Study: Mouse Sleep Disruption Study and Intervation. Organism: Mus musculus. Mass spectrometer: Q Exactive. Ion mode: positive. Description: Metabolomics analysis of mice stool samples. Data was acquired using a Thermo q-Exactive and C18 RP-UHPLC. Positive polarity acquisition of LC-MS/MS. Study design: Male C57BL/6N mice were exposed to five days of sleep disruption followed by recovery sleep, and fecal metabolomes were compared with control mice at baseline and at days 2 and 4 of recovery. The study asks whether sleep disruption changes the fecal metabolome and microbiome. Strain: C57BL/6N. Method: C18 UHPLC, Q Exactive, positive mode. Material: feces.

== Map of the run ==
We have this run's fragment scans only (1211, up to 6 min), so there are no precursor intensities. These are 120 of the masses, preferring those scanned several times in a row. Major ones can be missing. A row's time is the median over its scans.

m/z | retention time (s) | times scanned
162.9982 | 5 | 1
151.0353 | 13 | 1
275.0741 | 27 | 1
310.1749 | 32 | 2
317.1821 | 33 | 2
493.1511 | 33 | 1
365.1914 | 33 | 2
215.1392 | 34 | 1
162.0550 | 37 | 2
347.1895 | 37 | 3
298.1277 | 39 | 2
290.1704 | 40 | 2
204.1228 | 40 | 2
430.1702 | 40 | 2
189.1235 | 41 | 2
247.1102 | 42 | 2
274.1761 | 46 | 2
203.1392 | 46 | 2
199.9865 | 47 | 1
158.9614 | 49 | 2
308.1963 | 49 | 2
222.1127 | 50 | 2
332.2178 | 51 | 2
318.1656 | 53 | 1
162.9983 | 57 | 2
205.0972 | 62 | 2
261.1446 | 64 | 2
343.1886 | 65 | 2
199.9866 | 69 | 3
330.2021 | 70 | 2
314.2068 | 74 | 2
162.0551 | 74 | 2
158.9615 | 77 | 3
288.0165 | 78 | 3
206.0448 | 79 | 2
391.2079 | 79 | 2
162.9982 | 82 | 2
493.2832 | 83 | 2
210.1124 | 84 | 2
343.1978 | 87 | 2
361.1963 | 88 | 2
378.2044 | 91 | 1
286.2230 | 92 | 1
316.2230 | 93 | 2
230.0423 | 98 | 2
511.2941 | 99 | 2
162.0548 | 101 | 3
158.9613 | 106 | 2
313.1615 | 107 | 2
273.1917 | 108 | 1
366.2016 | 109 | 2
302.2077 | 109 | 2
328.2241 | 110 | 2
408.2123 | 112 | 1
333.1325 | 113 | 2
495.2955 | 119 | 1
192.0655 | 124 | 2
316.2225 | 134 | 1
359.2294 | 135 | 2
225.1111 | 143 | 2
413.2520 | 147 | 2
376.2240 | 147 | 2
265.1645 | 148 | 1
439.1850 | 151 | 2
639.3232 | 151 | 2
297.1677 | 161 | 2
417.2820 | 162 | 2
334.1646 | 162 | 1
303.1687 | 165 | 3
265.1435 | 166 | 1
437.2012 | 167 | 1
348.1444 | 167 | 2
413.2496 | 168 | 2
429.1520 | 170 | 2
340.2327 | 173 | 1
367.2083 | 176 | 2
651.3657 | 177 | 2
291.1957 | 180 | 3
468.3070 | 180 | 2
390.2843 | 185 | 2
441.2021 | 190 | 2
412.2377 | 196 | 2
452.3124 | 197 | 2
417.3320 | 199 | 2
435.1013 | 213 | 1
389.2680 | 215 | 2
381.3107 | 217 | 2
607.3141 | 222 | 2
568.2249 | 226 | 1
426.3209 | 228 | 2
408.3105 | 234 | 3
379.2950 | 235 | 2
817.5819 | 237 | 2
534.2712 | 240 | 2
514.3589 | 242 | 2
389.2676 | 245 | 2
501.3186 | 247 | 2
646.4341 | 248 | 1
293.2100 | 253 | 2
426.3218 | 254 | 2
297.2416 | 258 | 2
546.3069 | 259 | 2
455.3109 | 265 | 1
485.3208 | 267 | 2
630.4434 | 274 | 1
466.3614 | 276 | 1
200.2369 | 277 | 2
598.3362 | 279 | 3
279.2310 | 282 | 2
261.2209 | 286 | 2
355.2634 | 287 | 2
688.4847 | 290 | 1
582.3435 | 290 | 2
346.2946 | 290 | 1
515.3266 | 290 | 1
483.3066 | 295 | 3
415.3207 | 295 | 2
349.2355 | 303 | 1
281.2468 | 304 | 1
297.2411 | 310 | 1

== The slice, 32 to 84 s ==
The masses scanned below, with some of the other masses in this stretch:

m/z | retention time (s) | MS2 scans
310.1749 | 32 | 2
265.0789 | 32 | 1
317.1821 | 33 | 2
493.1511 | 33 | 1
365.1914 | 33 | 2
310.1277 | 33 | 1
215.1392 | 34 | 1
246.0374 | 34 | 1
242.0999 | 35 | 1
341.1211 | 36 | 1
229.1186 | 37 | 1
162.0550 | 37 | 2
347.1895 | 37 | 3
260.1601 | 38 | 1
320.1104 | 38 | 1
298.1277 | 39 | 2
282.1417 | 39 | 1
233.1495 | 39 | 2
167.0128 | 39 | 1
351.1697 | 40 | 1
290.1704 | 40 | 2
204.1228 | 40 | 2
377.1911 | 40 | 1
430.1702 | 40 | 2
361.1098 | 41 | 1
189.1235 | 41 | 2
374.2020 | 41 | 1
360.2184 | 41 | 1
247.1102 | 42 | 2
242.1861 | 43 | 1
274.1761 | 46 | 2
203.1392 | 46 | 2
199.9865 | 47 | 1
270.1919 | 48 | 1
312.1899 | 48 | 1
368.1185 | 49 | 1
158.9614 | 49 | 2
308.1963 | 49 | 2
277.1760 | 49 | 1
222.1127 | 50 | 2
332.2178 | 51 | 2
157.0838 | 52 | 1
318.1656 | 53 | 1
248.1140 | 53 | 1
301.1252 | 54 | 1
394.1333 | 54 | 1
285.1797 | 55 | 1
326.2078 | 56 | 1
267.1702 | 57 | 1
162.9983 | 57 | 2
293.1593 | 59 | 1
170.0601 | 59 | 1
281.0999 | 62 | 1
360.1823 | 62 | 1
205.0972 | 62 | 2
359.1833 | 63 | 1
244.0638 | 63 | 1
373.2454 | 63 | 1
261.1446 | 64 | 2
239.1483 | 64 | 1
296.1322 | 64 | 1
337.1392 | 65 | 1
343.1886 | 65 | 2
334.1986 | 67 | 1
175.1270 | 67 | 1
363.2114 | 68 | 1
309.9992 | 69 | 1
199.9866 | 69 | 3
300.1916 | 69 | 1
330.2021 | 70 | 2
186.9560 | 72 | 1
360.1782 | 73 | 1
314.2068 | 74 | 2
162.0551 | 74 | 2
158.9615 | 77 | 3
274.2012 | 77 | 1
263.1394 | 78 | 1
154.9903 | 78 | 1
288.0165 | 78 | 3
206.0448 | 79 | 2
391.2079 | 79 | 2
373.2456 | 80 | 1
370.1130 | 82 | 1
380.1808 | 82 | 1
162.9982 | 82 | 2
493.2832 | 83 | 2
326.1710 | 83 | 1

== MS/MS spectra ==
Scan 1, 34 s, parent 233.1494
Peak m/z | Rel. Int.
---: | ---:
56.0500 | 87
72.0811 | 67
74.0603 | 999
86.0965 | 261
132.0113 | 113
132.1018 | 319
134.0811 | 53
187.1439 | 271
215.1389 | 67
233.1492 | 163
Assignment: Ion formula C10H21N2O4+; adduct and structure open. Confidence 1.00.
Annotated peaks: 56.0500 = C3H6N+; 72.0811 = C4H10N+; 74.0603 = C3H8NO+; 86.0965 = C5H12N+; 132.1018 = C6H14NO2+; 134.0811 = C5H12NO3+ (loss of C5H9NO); 187.1439 = C9H19N2O2+ (loss of CH2O2); 215.1389 = C10H19N2O3+ (loss of H2O); 233.1492 = C10H21N2O4+ precursor

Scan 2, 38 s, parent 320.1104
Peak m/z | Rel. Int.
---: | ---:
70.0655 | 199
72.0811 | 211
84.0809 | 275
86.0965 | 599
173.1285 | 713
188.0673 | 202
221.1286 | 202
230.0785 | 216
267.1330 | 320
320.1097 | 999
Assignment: C14H19NNaO6+; most likely C14H19NO6 as [M+Na]+. No structure assigned. Confidence 0.89.
Annotated peaks: 70.0655 = C4H8N+; 72.0811 = C4H10N+; 84.0809 = C5H10N+; 86.0965 = C5H12N+; 188.0673 = C9H11NNaO2+; 230.0785 = C11H13NNaO3+ (loss of C3H6O3); 320.1097 = C14H19NNaO6+ precursor

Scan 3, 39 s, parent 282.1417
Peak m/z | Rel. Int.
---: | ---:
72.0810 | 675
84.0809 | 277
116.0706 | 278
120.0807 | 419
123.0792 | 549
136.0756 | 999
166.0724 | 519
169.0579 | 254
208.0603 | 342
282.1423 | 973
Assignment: C11H21N3NaO4+; most likely C11H21N3O4 as [M+Na]+. No structure assigned. Confidence 0.90. Likely class: Carboxylic acids and derivatives. Another ion of the same compound would help confirm this.
Annotated peaks: 72.0810 = C4H10N+; 84.0809 = C5H10N+; 116.0706 = C5H10NO2+; 120.0807 = C8H10N+; 136.0756 = C8H10NO+; 169.0579 = C5H10N2NaO3+; 282.1423 = C11H21N3NaO4+ precursor

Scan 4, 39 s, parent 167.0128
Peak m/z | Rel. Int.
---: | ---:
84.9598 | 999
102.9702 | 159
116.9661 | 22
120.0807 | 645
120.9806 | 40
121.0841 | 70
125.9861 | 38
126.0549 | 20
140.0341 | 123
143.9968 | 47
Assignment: Likely calcium adduct ion: CaC5H7N2O2+. Confidence 0.86.

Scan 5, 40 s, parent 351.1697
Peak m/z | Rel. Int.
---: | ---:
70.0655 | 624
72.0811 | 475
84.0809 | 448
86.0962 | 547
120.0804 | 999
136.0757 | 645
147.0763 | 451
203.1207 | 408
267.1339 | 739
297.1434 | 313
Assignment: By mass alone: 120.0804 C8H10N+, 86.0962 C5H12N+, 84.0809 C5H10N+, 72.0811 C4H10N+, 70.0655 C4H8N+. Formula: undetermined. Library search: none.

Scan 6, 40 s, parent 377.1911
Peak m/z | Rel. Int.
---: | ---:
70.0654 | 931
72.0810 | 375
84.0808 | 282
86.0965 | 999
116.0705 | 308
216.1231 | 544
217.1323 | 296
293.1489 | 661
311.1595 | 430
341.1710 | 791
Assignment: Ion formula probably C16H29N2O8+. This scan alone may not settle the call. Confidence 0.71.
Annotated peaks: 70.0654 = C4H8N+; 72.0810 = C4H10N+; 84.0808 = C5H10N+; 86.0965 = C5H12N+; 116.0705 = C5H10NO2+; 216.1231 = C10H18NO4+; 217.1323 = C13H17N2O+; 293.1489 = C15H21N2O4+; 311.1595 = C15H23N2O5+; 341.1710 = C16H25N2O6+ (loss of 2 H2O)

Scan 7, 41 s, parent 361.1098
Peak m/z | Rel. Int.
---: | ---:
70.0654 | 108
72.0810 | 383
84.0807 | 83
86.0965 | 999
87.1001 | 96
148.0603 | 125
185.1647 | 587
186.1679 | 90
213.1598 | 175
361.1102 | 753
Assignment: By mass alone: 86.0965 C5H12N+, 84.0807 C5H10N+, 72.0810 C4H10N+, 70.0654 C4H8N+. Formula: undetermined. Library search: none.

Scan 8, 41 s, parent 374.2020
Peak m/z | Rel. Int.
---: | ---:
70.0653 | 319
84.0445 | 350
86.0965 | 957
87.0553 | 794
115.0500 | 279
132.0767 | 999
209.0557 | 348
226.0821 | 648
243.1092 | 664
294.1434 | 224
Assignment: C15H28N5O6+; most likely C15H27N5O6 as [M+H]+. No structure assigned. This scan alone may not settle the call. Confidence 0.91.
Possible structures for C15H27N5O6 [M+H]+ (probability): 5% Asn-Gln-Ile, CCC(C)C(NC(=O)C(CCC(N)=O)NC(=O)C(N)CC(N)=O)C(=O)O; 5% Asn-Gln-Leu, CC(C)CC(NC(=O)C(CCC(N)=O)NC(=O)C(N)CC(N)=O)C(=O)O; 90% other
Annotated peaks: 70.0653 = C4H8N+; 84.0445 = C4H6NO+; 86.0965 = C5H12N+; 87.0553 = C3H7N2O+; 115.0500 = C4H7N2O2+; 132.0767 = C4H10N3O2+; 226.0821 = C9H12N3O4+; 243.1092 = C9H15N4O4+; 294.1434 = C14H20N3O4+

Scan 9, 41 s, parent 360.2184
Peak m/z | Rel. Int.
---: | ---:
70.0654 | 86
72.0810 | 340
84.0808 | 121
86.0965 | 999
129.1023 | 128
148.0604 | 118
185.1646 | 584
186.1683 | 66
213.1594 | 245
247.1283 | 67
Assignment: By mass alone: 86.0965 C5H12N+, 84.0808 C5H10N+, 72.0810 C4H10N+, 70.0654 C4H8N+. Formula: undetermined. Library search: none.

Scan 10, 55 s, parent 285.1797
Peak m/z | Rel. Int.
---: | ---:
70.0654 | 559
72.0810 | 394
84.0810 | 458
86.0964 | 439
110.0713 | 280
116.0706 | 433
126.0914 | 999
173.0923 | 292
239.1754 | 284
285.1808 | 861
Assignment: C14H25N2O4+; most likely C14H24N2O4 as [M+H]+. No structure assigned. Confidence 0.81.
Possible structures for C14H24N2O4 [M+H]+ (probability): 14% CCC(C)C(NC(=O)C1CCCN(C(C)=O)C1)C(=O)O; 86% other
Annotated peaks: 70.0654 = C4H8N+; 72.0810 = C4H10N+; 84.0810 = C5H10N+; 86.0964 = C5H12N+; 116.0706 = C5H10NO2+; 126.0914 = C7H12NO+; 173.0923 = C7H13N2O3+; 239.1754 = C13H23N2O2+ (loss of CH2O2); 285.1808 = C14H25N2O4+ precursor

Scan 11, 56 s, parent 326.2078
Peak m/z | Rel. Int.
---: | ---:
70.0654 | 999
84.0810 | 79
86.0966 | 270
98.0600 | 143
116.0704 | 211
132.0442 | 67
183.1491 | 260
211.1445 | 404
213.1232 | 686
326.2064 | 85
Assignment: Tentatively Ile-Pro-Pro, CCC(C)C(N)C(=O)N1CCCC1C(=O)N1CCCC1C(=O)O or a related isomer (C16H27N3O4, [M+H]+). Confidence 0.56.
Annotated peaks: 70.0654 = C4H8N+; 84.0810 = C5H10N+; 86.0966 = C5H12N+; 98.0600 = C5H8NO+; 116.0704 = C5H10NO2+; 132.0442 = C8H6NO+; 183.1491 = C10H19N2O+; 211.1445 = C11H19N2O2+; 213.1232 = C10H17N2O3+; 326.2064 = C16H28N3O4+ precursor

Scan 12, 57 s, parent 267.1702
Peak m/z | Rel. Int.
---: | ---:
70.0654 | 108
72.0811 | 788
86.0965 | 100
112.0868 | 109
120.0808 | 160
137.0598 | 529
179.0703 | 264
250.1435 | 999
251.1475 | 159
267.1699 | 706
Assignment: Likely COc1cc(CCC(=O)NCCCCN)ccc1O (C14H22N2O3, [M+H]+). Confidence 0.74. Likely class: Phenols.
Possible structures for C14H22N2O3 [M+H]+ (probability): 74% COc1cc(CCC(=O)NCCCCN)ccc1O; 26% other
Annotated peaks: 70.0654 = C4H8N+; 72.0811 = C4H10N+; 86.0965 = C5H12N+; 120.0808 = C8H10N+; 137.0598 = C8H9O2+; 179.0703 = C10H11O3+ (loss of C4H12N2); 250.1435 = C14H20NO3+ (loss of NH3); 267.1699 = C14H23N2O3+ precursor

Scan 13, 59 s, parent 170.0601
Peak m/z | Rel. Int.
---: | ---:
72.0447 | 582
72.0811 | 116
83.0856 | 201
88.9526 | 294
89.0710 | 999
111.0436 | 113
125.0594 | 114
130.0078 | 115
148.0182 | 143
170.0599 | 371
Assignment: Ion formula probably C11H8NO+. May be an in-source fragment. Much of the strong signal is not assigned to this ion.

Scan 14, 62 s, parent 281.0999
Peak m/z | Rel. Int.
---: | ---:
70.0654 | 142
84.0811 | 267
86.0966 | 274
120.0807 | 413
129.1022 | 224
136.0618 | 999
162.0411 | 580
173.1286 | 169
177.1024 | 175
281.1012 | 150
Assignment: Likely 3-hydroxy-2-(7H-purin-6-ylcarbamoylamino)butanoic acid, CC(O)C(NC(=O)Nc1ncnc2nc[nH]c12)C(=O)O (C10H12N6O4, [M+H]+). Confidence 0.73.
Possible structures for C10H12N6O4 [M+H]+ (probability): 73% 3-hydroxy-2-(7H-purin-6-ylcarbamoylamino)butanoic acid, CC(O)C(NC(=O)Nc1ncnc2nc[nH]c12)C(=O)O; 27% other
Annotated peaks: 70.0654 = C4H8N+; 84.0811 = C5H10N+; 136.0618 = C5H6N5+ protonated adenine; 162.0411 = C6H4N5O+; 281.1012 = C10H13N6O4+ precursor

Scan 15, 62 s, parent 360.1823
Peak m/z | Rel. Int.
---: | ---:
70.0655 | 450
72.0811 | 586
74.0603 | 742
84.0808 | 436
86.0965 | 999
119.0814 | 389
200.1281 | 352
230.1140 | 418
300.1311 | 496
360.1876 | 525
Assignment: Ion formula probably C20H26NO5+. This scan alone may not settle the call. Confidence 0.76.
Annotated peaks: 70.0655 = C4H8N+; 72.0811 = C4H10N+; 74.0603 = C3H8NO+; 84.0808 = C5H10N+; 86.0965 = C5H12N+; 200.1281 = C10H18NO3+

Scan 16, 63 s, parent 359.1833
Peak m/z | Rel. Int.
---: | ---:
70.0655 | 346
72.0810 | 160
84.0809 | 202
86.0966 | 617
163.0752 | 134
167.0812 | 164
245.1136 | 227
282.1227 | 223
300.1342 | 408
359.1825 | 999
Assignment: By mass alone: 86.0966 C5H12N+, 84.0809 C5H10N+, 72.0810 C4H10N+, 70.0655 C4H8N+. Formula: undetermined. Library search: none.

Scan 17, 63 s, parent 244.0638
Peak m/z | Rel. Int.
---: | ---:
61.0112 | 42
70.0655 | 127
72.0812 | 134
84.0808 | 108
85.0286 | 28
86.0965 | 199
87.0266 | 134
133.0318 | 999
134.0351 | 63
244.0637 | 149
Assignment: Ranked ion formulas (unconfirmed): C10H14NO4S+ 0.74. Top candidate: [M+H]+ of C10H13NO4S. If C10H14NO4S+: peaks explained: 133.0318 C5H9O2S+, 87.0266 C4H7S+, 84.0808 C5H10N+, 72.0812 C4H10N+, 70.0655 C4H8N+, 61.0112 C2H5S+. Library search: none.

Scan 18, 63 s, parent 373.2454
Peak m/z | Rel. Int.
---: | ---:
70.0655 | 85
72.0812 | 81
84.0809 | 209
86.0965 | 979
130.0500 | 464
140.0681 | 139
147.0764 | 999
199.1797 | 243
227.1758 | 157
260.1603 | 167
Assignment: Tentatively Ile-Ile-Gln, CCC(C)C(N)C(=O)NC(C(=O)NC(CCC(N)=O)C(=O)O)C(C)CC or a related isomer (C17H32N4O5, [M+H]+). Confidence 0.52.
Possible structures for C17H32N4O5 [M+H]+ (probability): 12% Ile-Ile-Gln, CCC(C)C(N)C(=O)NC(C(=O)NC(CCC(N)=O)C(=O)O)C(C)CC; 4% Ile-Leu-Gln, CCC(C)C(N)C(=O)NC(CC(C)C)C(=O)NC(CCC(N)=O)C(=O)O; 3% Leu-Leu-Gln, CC(C)CC(N)C(=O)NC(CC(C)C)C(=O)NC(CCC(N)=O)C(=O)O; 81% other
Annotated peaks: 70.0655 = C4H8N+; 72.0812 = C4H10N+; 84.0809 = C5H10N+; 86.0965 = C5H12N+; 130.0500 = C5H8NO3+; 140.0681 = C5H8N4O+•; 147.0764 = C5H11N2O3+; 199.1797 = C11H23N2O+; 227.1758 = C12H23N2O2+; 260.1603 = C11H22N3O4+

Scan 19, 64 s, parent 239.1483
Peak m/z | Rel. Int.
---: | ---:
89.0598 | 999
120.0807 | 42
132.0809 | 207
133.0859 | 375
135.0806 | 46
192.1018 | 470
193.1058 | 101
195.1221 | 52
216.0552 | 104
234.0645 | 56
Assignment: Likely pentaethylene glycol, OCCOCCOCCOCCOCCO (C10H22O6, [M+H]+). Confidence 0.75.
Possible structures for C10H22O6 [M+H]+ (probability): 75% pentaethylene glycol, OCCOCCOCCOCCOCCO; 25% other
Annotated peaks: 89.0598 = C4H9O2+; 133.0859 = C6H13O3+; 135.0806 = C9H11O+; 195.1221 = C8H19O5+ (loss of C2H4O)

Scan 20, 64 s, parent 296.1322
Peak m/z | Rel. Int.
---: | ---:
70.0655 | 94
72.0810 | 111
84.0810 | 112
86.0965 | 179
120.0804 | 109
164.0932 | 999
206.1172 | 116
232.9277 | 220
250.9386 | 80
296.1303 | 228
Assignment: By mass alone: 120.0804 C8H10N+, 86.0965 C5H12N+, 84.0810 C5H10N+, 72.0810 C4H10N+, 70.0655 C4H8N+. Formula: undetermined. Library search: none.

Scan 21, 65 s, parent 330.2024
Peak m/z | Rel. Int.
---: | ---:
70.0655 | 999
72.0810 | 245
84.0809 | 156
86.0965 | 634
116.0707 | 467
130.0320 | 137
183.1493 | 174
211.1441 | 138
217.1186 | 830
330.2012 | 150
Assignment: Tentatively Ile-Pro-Thr, CCC(C)C(N)C(=O)N1CCCC1C(=O)NC(C(=O)O)C(C)O or a related isomer (C15H27N3O5, [M+H]+). Confidence 0.58. Likely class: Carboxylic acids and derivatives.
Annotated peaks: 70.0655 = C4H8N+; 72.0810 = C4H10N+; 84.0809 = C5H10N+; 86.0965 = C5H12N+; 116.0707 = C5H10NO2+; 183.1493 = C10H19N2O+; 211.1441 = C11H19N2O2+; 217.1186 = C9H17N2O4+; 330.2012 = C15H28N3O5+ precursor

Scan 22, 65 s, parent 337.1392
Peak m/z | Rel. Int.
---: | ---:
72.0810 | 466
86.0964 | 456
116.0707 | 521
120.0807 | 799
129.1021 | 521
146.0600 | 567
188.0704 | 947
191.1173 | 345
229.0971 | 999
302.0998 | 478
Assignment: C16H21N2O6+; most likely C16H20N2O6 as [M+H]+. No structure assigned. This scan alone may not settle the call. Confidence 0.85.
Annotated peaks: 72.0810 = C4H10N+; 86.0964 = C5H12N+; 116.0707 = C5H10NO2+; 120.0807 = C8H10N+; 129.1021 = C6H13N2O+; 146.0600 = C9H8NO+; 188.0704 = C11H10NO2+; 191.1173 = C11H15N2O+; 229.0971 = C13H13N2O2+

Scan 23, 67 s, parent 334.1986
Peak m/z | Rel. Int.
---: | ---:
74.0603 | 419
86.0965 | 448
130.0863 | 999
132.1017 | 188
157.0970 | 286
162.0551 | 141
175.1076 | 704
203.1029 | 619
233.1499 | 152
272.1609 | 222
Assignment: C14H28N3O6+; most likely C14H27N3O6 as [M+H]+. No structure assigned. This scan alone may not settle the call. Confidence 0.85.
Possible structures for C14H27N3O6 [M+H]+ (probability): 15% Thr-Thr-Leu, CC(C)CC(NC(=O)C(NC(=O)C(N)C(C)O)C(C)O)C(=O)O; 5% Thr-Thr-Ile, CCC(C)C(NC(=O)C(NC(=O)C(N)C(C)O)C(C)O)C(=O)O; 80% other
Annotated peaks: 74.0603 = C3H8NO+; 86.0965 = C5H12N+; 130.0863 = C6H12NO2+; 132.1017 = C6H14NO2+; 157.0970 = C7H13N2O2+; 162.0551 = C9H8NO2+; 175.1076 = C7H15N2O3+; 203.1029 = C8H15N2O4+; 233.1499 = C10H21N2O4+; 272.1609 = C12H22N3O4+ (loss of C2H6O2)

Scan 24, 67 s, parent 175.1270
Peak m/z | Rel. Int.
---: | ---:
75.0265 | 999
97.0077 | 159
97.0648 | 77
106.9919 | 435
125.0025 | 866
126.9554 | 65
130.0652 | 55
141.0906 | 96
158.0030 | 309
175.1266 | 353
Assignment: C8H19N2S+; most likely C8H18N2S as [M+H]+. No structure assigned. Much of the strong signal is not assigned to this ion.

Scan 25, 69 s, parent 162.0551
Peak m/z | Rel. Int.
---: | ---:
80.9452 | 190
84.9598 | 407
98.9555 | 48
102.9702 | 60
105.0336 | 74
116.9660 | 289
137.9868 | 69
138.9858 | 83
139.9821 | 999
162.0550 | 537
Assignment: Likely magnesium adduct ion: MgC3H12N3OS+. Confidence 0.56.

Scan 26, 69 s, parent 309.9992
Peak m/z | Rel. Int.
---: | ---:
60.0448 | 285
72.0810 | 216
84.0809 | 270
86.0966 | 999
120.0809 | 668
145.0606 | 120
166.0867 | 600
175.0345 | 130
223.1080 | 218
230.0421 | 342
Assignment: Ion formula C10H9NNaO7S+; adduct and structure open. Another ion of the same compound would help confirm this. Much of the strong signal is not assigned to this ion.

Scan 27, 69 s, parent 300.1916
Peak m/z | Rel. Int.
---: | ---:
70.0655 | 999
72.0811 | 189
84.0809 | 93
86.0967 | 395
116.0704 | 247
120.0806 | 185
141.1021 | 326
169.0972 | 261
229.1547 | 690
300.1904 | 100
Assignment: Tentatively Ala-Pro-Ile, CCC(C)C(NC(=O)C1CCCN1C(=O)C(C)N)C(=O)O or a related isomer (C14H25N3O4, [M+H]+). Confidence 0.51.
Possible structures for C14H25N3O4 [M+H]+ (probability): 10% Ala-Pro-Ile, CCC(C)C(NC(=O)C1CCCN1C(=O)C(C)N)C(=O)O; 5% Ala-Pro-Leu, CC(C)CC(NC(=O)C1CCCN1C(=O)C(C)N)C(=O)O; 85% other
Annotated peaks: 70.0655 = C4H8N+; 72.0811 = C4H10N+; 84.0809 = C5H10N+; 86.0967 = C5H12N+; 116.0704 = C5H10NO2+; 120.0806 = C8H10N+; 141.1021 = C7H13N2O+; 169.0972 = C8H13N2O2+; 229.1547 = C11H21N2O3+ (loss of C3H5NO); 300.1904 = C14H26N3O4+ precursor

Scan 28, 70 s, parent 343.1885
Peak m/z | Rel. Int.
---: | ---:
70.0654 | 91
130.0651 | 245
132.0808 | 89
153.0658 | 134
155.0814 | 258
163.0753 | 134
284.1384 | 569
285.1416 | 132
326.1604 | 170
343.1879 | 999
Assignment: Tentatively NC(N)=NCCCC1NC(=O)C(Cc2c[nH]c3ccccc23)NC1=O or a related isomer (C17H22N6O2, [M+H]+). Confidence 0.54. Likely class: Indoles and derivatives.
Annotated peaks: 70.0654 = C4H8N+; 130.0651 = C9H8N+; 132.0808 = C9H10N+; 153.0658 = C7H9N2O2+; 155.0814 = C7H11N2O2+; 163.0753 = C10H11O2+; 284.1384 = C16H18N3O2+ (loss of CH5N3); 326.1604 = C17H20N5O2+ (loss of NH3); 343.1879 = C17H23N6O2+ precursor

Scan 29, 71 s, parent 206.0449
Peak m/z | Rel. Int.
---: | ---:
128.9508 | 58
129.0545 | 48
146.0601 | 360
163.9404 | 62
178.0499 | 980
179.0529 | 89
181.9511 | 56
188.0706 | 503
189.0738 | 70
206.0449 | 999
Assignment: Likely xanthurenic acid, O=C(O)c1cc(O)c2cccc(O)c2n1 (C10H7NO4, [M+H]+). Confidence 0.74. Likely class: Quinolines and derivatives.
Possible structures for C10H7NO4 [M+H]+ (probability): 74% xanthurenic acid, O=C(O)c1cc(O)c2cccc(O)c2n1; 26% other
Annotated peaks: 178.0499 = C9H8NO3+ (loss of CO); 206.0449 = C10H8NO4+ precursor

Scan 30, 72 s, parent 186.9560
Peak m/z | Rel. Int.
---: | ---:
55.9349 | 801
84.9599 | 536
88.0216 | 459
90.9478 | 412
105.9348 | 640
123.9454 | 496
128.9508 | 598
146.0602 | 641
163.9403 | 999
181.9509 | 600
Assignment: Reads as inorganic or metal-containing ion. Confidence 0.80.

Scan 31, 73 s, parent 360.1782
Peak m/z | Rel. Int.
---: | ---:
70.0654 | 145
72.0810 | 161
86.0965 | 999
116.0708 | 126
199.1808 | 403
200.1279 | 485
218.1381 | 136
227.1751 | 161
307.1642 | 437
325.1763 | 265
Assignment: Ion formula probably C20H26NO5+. This scan alone may not settle the call. Confidence 0.79.
Annotated peaks: 200.1279 = C10H18NO3+; 218.1381 = C10H20NO4+

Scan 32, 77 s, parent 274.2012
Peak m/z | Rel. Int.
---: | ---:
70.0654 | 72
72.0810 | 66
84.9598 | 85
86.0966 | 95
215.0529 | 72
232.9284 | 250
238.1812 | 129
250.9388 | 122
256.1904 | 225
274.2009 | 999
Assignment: C14H28NO4+; most likely C14H27NO4 as [M+H]+. No structure assigned. Confidence 0.85.
Annotated peaks: 70.0654 = C4H8N+; 72.0810 = C4H10N+; 86.0966 = C5H12N+; 238.1812 = C14H24NO2+ (loss of 2 H2O); 256.1904 = C14H26NO3+ (loss of H2O); 274.2009 = C14H28NO4+ precursor

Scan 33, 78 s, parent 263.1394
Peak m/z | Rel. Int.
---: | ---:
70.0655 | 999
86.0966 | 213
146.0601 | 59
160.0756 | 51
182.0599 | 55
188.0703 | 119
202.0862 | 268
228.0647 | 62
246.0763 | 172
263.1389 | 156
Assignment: C14H19N2O3+; most likely C14H18N2O3 as [M+H]+. No structure assigned. Confidence 0.75.
Annotated peaks: 70.0655 = C4H8N+; 86.0966 = C5H12N+; 146.0601 = C9H8NO+; 160.0756 = C10H10NO+; 182.0599 = C12H8NO+; 188.0703 = C11H10NO2+ (loss of C3H9NO); 202.0862 = C12H12NO2+ (loss of C2H7NO); 263.1389 = C14H19N2O3+ precursor

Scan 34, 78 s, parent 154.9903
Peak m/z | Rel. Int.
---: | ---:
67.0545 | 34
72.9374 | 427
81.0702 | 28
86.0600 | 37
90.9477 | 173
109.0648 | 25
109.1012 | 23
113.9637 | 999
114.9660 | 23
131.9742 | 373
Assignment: Reads as inorganic or metal-containing ion. Confidence 0.80.

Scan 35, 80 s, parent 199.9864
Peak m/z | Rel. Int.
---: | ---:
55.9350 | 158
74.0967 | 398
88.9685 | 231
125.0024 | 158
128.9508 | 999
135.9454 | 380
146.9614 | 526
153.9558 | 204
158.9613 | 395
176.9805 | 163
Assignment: Reads as inorganic or metal-containing ion. Confidence 0.80.

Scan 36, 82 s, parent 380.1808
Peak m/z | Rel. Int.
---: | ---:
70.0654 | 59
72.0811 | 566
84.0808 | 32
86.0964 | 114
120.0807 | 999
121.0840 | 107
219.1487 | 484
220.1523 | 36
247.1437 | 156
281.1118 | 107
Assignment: Tentatively Val-Phe-Asp, CC(C)C(N)C(=O)NC(Cc1ccccc1)C(=O)NC(CC(=O)O)C(=O)O or a related isomer (C18H25N3O6, [M+H]+). Confidence 0.63. Likely class: Polypeptides.
Annotated peaks: 70.0654 = C4H8N+; 72.0811 = C4H10N+; 86.0964 = C5H12N+; 120.0807 = C8H10N+; 219.1487 = C13H19N2O+; 247.1437 = C14H19N2O2+; 281.1118 = C13H17N2O5+ (loss of C5H9NO)

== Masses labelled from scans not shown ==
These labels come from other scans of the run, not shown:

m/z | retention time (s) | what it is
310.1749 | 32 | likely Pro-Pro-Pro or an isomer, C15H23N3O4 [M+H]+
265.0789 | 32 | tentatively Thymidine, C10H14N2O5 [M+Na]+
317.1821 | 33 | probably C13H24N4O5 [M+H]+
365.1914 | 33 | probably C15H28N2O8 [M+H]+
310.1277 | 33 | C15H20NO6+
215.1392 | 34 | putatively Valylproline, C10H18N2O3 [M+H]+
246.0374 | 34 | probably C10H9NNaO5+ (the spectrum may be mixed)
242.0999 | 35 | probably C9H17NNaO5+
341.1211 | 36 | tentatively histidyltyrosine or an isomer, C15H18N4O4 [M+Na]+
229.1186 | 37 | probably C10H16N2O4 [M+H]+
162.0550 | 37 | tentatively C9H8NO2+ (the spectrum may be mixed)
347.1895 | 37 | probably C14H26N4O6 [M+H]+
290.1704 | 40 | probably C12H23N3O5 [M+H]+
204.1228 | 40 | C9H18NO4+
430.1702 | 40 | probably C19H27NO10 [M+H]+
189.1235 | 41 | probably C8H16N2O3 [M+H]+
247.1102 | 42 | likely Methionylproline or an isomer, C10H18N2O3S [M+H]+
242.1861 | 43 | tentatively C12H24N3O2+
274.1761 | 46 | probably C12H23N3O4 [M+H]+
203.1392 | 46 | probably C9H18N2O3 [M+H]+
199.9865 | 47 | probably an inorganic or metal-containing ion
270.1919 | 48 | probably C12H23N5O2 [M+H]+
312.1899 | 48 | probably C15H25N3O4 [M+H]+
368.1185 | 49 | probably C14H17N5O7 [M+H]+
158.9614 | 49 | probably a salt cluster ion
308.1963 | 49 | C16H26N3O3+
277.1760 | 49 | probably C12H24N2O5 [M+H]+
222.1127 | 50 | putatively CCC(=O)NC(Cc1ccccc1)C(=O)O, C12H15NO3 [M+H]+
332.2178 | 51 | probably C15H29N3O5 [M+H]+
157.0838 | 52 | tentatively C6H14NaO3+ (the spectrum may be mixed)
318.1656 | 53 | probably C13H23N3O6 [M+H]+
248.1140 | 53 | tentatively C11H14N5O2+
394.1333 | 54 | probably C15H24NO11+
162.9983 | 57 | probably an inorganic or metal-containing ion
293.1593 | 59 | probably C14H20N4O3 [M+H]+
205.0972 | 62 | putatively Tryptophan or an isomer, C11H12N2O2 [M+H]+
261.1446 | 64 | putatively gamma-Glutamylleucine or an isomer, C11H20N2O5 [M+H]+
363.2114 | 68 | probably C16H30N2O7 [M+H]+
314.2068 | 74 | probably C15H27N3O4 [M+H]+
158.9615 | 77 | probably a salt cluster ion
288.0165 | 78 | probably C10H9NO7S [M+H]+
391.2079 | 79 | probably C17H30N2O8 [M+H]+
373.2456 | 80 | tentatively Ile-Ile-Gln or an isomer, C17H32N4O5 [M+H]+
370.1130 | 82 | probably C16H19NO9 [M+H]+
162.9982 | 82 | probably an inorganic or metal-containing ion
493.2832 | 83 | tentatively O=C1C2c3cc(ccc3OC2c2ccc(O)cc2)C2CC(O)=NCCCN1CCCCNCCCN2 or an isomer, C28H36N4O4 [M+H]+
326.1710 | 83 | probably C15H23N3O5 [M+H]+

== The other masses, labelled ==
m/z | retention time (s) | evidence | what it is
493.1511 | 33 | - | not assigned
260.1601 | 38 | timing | probably [M+H]+ of the molecule that gives 282.1417 (C11H21N3O4)
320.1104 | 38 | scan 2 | probably C14H19NO6 [M+Na]+
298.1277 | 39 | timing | probably [M+H]+ of the molecule that gives 320.1104 (C14H19NO6)
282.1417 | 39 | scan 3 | probably C11H21N3O4 [M+Na]+
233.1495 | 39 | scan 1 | C10H21N2O4+
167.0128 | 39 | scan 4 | probably a calcium adduct ion
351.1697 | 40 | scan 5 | not assigned
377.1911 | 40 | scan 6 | tentatively C16H29N2O8+
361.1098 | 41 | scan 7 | not assigned
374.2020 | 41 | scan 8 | probably C15H27N5O6 [M+H]+
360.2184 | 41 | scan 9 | not assigned
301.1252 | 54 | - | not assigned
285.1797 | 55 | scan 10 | probably C14H24N2O4 [M+H]+
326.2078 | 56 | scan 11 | tentatively Ile-Pro-Pro or an isomer, C16H27N3O4 [M+H]+
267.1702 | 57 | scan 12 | likely COc1cc(CCC(=O)NCCCCN)ccc1O, C14H22N2O3 [M+H]+
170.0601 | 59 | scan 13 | tentatively C11H8NO+ (the spectrum may be mixed)
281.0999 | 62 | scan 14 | likely 3-hydroxy-2-(7H-purin-6-ylcarbamoylamino)butanoic acid, C10H12N6O4 [M+H]+
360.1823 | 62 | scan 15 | tentatively C20H26NO5+
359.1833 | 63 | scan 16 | not assigned
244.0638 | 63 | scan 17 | not assigned
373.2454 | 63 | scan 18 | tentatively Ile-Ile-Gln or an isomer, C17H32N4O5 [M+H]+
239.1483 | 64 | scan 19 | likely pentaethylene glycol, C10H22O6 [M+H]+, usually a lab contaminant
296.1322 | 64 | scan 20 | not assigned
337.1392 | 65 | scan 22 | probably C16H20N2O6 [M+H]+
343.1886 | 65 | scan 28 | tentatively NC(N)=NCCCC1NC(=O)C(Cc2c[nH]c3ccccc23)NC1=O or an isomer, C17H22N6O2 [M+H]+
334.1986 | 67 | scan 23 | probably C14H27N3O6 [M+H]+
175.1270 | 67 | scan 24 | probably C8H18N2S [M+H]+ (the spectrum may be mixed)
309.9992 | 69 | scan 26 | probably C10H9NNaO7S+ (the spectrum may be mixed)
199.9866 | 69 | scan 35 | probably an inorganic or metal-containing ion
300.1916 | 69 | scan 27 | tentatively Ala-Pro-Ile or an isomer, C14H25N3O4 [M+H]+
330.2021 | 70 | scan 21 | tentatively Ile-Pro-Thr or an isomer, C15H27N3O5 [M+H]+
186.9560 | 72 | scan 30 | probably an inorganic or metal-containing ion
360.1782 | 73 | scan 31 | tentatively C20H26NO5+
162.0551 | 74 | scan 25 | probably a magnesium adduct ion
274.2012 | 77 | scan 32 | probably C14H27NO4 [M+H]+
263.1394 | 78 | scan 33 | probably C14H18N2O3 [M+H]+
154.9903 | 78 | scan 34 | probably an inorganic or metal-containing ion
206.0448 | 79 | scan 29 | likely xanthurenic acid, C10H7NO4 [M+H]+
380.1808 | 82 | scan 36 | tentatively Val-Phe-Asp or an isomer, C18H25N3O6 [M+H]+

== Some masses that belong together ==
- At 38 s, 2 masses probably come from one molecule, C14H19NO6: 320.1104 [M+Na]+ and 298.1277 [M+H]+.
- At 39 s, 2 masses probably come from one molecule, C11H21N3O4: 282.1417 [M+Na]+ and 260.1601 [M+H]+.